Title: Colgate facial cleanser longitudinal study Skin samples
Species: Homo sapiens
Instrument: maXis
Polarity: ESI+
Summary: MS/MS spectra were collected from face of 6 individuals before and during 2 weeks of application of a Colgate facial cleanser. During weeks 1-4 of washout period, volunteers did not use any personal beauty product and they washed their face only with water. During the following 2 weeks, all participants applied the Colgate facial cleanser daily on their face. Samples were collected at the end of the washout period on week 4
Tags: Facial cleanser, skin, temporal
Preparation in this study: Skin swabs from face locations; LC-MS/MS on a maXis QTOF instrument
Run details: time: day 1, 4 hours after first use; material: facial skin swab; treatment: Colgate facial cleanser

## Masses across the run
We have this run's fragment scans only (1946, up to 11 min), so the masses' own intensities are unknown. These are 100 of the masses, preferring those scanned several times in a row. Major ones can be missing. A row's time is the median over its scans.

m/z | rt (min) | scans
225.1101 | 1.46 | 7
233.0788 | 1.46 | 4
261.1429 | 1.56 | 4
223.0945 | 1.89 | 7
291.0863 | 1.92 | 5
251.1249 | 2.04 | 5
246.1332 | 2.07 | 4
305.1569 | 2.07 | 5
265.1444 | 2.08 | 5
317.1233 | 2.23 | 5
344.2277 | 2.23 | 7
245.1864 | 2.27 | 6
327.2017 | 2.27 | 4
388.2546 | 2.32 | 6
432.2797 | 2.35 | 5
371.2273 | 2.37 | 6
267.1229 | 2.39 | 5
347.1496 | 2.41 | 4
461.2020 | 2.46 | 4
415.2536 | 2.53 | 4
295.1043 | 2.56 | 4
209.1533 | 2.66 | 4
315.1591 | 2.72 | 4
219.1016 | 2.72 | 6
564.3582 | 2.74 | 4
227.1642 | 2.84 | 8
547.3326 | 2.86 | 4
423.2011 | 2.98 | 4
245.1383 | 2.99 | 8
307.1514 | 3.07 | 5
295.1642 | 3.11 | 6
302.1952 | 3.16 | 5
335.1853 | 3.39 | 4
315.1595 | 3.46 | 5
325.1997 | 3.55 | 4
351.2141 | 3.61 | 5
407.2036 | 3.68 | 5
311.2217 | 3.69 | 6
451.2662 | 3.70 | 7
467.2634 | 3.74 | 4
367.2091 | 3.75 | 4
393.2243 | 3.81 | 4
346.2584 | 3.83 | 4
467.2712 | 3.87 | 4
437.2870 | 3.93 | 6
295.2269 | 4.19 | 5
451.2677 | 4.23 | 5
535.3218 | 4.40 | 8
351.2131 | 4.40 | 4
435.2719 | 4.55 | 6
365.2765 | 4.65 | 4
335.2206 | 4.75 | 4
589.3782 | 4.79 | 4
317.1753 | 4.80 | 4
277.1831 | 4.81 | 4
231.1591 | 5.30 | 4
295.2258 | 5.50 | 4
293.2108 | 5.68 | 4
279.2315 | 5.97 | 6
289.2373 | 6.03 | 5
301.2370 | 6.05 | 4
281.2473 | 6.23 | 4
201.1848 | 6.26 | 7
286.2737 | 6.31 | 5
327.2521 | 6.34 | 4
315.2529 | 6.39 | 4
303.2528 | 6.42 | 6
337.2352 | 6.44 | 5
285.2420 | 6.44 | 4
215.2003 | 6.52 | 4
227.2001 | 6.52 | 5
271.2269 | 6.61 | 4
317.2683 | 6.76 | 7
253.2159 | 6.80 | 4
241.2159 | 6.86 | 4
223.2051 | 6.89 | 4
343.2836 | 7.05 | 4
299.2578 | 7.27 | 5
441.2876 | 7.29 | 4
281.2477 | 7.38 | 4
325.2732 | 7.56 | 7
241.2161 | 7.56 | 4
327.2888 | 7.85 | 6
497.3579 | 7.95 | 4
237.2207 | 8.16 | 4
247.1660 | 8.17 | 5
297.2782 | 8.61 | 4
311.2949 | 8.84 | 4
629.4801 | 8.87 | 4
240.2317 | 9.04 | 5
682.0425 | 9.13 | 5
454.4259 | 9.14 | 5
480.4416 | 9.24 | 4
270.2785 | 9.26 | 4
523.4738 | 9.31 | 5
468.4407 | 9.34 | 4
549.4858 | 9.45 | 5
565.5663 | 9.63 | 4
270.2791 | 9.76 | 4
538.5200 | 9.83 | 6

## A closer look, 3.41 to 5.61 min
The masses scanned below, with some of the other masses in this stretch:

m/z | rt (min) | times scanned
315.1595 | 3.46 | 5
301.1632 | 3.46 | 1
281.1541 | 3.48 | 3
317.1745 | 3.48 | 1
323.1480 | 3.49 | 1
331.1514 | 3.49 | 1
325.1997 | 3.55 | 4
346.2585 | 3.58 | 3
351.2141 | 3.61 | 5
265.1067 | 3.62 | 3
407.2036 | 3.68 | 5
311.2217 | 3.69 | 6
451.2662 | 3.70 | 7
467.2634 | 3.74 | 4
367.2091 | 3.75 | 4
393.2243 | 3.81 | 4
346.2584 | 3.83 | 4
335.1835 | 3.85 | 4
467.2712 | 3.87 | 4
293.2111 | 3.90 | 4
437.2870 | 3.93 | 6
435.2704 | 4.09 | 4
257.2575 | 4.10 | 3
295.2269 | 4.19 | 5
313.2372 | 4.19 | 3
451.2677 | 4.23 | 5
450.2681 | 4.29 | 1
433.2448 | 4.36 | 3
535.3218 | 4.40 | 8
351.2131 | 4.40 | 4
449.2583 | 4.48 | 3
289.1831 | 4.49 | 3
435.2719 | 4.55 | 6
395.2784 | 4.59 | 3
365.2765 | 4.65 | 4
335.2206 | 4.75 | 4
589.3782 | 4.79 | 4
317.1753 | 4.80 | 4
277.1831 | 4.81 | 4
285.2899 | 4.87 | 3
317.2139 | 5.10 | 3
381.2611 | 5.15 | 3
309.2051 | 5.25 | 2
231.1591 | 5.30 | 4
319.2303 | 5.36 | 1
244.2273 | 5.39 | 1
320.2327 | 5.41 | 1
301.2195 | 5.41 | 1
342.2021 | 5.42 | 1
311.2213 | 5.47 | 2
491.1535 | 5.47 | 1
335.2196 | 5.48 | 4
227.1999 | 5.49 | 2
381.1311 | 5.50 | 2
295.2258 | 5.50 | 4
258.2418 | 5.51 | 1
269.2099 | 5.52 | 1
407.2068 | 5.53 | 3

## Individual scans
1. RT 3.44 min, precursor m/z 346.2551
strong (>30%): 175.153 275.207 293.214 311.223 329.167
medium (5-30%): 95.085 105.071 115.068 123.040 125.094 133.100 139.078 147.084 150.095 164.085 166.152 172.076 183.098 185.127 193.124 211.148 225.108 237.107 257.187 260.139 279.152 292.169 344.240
Tentative composition C18H36NO5+. A better scan would help confirm this. Some main peaks are unassigned, so the spectrum may be mixed.

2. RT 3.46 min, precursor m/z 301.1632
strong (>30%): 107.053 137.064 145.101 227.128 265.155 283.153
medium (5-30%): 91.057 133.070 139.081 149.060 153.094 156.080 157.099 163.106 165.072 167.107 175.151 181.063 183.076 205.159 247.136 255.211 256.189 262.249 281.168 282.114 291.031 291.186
Precursor loses H2O to 283.153. By mass alone: 163.106 C6H15N2O3+, 156.080 C11H10N+, 145.101 C11H13+. No formula scored well. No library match.

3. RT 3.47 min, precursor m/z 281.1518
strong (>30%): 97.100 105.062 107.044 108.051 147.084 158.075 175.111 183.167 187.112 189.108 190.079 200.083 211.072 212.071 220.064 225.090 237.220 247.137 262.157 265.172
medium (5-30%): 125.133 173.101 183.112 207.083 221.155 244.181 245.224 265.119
Tentative composition C19H21O2+. A better scan would help confirm this. Some main peaks are unassigned, so the spectrum may be mixed.

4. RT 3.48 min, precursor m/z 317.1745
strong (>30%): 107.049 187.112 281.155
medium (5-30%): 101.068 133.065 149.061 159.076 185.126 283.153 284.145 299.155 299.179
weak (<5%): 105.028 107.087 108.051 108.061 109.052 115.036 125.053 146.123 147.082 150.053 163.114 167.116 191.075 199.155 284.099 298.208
Likely formula C19H24O4 ([M+H]+, ion C19H25O4+). (p = 0.80).
Fragment ions: 107.049 C7H7O+; 133.065 C9H9O+ loss of C10H16O3; 187.112 C13H15O+ loss of C6H10O3; 281.155 C19H21O2+ loss of 2 H2O

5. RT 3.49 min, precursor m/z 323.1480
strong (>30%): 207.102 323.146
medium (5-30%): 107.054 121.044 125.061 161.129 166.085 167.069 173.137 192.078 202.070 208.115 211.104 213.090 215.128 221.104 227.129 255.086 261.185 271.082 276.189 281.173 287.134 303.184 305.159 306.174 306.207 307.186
Tentative composition C15H24NaO6+. The call may need more than this one scan.

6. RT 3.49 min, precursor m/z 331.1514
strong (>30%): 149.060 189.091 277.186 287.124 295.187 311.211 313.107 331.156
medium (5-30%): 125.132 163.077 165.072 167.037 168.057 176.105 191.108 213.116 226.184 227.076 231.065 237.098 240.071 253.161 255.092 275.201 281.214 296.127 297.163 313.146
Precursor loses H2S to 297.163. By mass alone: 125.132 C9H17+. No formula scored well. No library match.

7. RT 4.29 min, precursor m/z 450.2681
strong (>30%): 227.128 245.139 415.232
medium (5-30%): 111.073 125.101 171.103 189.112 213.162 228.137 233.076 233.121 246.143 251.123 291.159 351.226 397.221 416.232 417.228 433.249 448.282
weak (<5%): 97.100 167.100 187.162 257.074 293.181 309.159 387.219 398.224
Tentative composition C21H40NO9+.
Fragment ions: 97.100 C7H13+; 189.112 C9H17O4+; 213.162 C16H21+; 227.128 C12H19O4+; 228.137 C15H18NO+; 245.139 C12H21O5+; 397.221 C21H33O7+ loss of 2 H2O + NH3; 415.232 C21H35O8+ loss of H2O + NH3

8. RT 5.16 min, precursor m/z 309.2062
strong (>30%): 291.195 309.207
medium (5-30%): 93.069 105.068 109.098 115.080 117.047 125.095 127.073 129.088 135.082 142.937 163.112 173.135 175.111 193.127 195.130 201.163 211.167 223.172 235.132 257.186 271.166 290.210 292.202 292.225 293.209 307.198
The ion is C18H29O4+. (p = 0.95).
Fragment ions: 93.069 C7H9+; 125.095 C8H13O+ loss of C10H16O3; 163.112 C11H15O+ loss of C7H14O3; 175.111 C12H15O+ loss of C6H14O3; 201.163 C15H21+ loss of C3H8O4; 235.132 C14H19O3+ loss of C4H10O; 291.195 C18H27O3+ loss of H2O; 309.207 precursor

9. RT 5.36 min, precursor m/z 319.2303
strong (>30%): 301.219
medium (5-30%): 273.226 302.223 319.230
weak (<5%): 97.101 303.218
Likely formula C17H34O3S ([M+H]+, ion C17H35O3S+). (p = 0.84). Likely class: Fatty Acyls.
Fragment ions: 273.226 C16H33OS+ loss of CH2O2; 301.219 C17H33O2S+ loss of H2O; 319.230 precursor

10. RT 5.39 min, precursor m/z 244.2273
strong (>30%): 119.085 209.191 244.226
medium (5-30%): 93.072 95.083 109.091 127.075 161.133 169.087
Tentative composition C14H30NO2+. (p = 0.64).
Fragment ions: 119.085 C9H11+; 127.075 C7H11O2+; 209.191 C14H25O+ loss of H2O + NH3; 244.226 precursor
Ranked candidates for C14H26O2 [M+NH4]+: 0.11 11-methyl-2-methylidenedodecanoic acid, C=C(CCCCCCCCC(C)C)C(=O)O; 0.89 not listed

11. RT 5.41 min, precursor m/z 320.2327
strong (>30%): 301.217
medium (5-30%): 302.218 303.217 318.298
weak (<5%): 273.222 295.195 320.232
Ranked ion formulas (unconfirmed): C18H30N3O2+ 0.25. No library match.

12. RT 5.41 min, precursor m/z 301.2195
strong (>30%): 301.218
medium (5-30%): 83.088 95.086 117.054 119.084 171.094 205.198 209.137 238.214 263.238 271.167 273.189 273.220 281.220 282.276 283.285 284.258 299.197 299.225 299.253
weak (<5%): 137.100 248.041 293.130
Precursor loses C2H4 to 273.189. By mass alone: 95.086 C7H11+. No formula scored well. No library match.

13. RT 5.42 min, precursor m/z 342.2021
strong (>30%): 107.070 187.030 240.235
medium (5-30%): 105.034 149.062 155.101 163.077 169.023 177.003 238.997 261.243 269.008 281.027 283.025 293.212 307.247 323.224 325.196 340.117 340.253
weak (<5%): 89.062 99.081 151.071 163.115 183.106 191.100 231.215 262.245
Likely formula C15H32O6S ([M+H]+, ion C15H33O6S+). (p = 0.81) Likely class: Organic sulfuric acids and derivatives. What was isolated is the M+1 isotope of that ion.

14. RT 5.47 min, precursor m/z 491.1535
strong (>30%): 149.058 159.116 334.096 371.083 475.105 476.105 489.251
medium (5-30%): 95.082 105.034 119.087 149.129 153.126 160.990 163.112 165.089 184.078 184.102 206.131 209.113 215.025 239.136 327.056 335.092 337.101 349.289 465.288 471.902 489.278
Tentative composition C24H27O11+. A better scan would help confirm this. Some main peaks are unassigned, so the spectrum may be mixed.

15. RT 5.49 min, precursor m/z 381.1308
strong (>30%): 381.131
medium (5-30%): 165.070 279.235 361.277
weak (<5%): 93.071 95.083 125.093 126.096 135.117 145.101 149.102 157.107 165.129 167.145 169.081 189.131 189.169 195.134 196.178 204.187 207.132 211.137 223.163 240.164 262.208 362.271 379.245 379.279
Tentative composition C20H22NaO6+. A better scan would help confirm this.

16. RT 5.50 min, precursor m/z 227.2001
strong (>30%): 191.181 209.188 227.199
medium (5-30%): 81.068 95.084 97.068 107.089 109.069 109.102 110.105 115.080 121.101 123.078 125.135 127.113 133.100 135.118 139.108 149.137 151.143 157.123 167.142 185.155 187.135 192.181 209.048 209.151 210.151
The ion is C14H27O2+. A better scan would help confirm this.

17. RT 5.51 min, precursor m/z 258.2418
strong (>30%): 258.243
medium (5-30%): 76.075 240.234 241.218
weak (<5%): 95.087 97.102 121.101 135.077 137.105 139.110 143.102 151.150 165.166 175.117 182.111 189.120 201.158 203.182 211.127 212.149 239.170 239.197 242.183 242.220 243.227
Tentatively Lauric isopropanolamide, CCCCCCCCCCCC(=O)NCC(C)O or a related isomer (C15H31NO2, [M+H]+). A better scan would help confirm this. (p = 0.53).
Fragment ions: 76.075 C3H10NO+ loss of C12H22O; 97.102 C7H13+ loss of C8H19NO2; 121.101 C9H13+; 240.234 C15H30NO+ loss of H2O; 258.243 precursor

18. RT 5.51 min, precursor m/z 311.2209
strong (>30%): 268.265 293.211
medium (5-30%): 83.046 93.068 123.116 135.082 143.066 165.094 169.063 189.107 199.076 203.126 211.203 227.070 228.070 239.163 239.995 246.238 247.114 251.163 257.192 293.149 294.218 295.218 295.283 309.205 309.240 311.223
Likely formula C18H30O4 ([M+H]+, ion C18H31O4+).

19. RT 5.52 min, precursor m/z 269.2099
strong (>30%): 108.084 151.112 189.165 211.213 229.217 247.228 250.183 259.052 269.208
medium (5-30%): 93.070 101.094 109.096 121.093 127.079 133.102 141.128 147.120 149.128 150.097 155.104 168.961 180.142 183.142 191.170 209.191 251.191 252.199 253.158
By mass alone: 151.112 C10H15O+, 141.128 C9H17O+, 93.070 C7H9+. No formula scored well. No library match.

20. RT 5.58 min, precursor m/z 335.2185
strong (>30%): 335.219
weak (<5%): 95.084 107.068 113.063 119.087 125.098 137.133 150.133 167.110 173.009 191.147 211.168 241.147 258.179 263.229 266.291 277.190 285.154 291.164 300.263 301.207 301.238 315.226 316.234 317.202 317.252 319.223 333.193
Tentative composition C20H31O4+. A better scan would help confirm this.

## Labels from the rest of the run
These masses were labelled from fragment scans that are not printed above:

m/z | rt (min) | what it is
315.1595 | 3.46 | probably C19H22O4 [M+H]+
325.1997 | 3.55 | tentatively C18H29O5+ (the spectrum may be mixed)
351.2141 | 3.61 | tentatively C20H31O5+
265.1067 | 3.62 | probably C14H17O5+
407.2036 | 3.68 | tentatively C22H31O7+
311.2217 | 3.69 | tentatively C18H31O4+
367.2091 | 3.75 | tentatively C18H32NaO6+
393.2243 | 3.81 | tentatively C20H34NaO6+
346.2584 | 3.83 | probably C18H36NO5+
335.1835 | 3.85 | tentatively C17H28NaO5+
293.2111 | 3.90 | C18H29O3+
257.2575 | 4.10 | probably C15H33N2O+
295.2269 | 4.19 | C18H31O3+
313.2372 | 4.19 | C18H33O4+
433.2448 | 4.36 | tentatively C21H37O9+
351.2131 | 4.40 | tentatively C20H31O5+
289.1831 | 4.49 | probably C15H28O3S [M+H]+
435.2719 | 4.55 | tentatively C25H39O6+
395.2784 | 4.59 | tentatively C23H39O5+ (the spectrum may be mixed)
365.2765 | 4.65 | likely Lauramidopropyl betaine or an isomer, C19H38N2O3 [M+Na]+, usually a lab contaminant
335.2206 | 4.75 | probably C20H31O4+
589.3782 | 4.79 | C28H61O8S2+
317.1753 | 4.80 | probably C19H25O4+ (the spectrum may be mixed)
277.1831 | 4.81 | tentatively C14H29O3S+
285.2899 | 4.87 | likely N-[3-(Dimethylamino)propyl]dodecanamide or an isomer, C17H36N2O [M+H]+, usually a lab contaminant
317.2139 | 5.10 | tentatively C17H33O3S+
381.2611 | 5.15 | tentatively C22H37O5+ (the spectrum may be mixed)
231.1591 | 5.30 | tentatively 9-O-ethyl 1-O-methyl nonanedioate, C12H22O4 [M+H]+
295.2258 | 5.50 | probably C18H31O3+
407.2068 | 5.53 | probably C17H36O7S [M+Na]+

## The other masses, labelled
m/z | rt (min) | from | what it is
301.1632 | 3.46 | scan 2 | unknown
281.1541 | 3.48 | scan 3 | tentatively C19H21O2+ (the spectrum may be mixed)
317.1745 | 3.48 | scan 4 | probably C19H24O4 [M+H]+
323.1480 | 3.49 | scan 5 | tentatively C15H24NaO6+
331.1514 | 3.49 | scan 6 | unknown
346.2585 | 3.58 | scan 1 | tentatively C18H36NO5+ (the spectrum may be mixed)
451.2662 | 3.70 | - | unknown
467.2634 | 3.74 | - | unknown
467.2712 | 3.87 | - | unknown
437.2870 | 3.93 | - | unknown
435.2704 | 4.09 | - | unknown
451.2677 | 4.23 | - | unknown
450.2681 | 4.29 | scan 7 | tentatively C21H40NO9+
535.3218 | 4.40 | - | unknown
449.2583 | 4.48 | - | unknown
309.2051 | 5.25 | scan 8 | C18H29O4+
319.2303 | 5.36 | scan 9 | probably C17H34O3S [M+H]+
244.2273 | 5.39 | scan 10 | tentatively C14H30NO2+
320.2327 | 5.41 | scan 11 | unknown
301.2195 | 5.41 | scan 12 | unknown
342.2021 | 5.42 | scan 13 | perhaps an isotope peak of C15H33O6S+
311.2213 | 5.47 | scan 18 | probably C18H30O4 [M+H]+
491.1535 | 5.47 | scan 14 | tentatively C24H27O11+ (the spectrum may be mixed)
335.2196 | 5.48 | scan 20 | tentatively C20H31O4+
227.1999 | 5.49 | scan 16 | probably C14H27O2+
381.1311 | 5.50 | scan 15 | tentatively C20H22NaO6+
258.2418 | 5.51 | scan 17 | tentatively Lauric isopropanolamide or an isomer, C15H31NO2 [M+H]+
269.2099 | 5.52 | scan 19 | unknown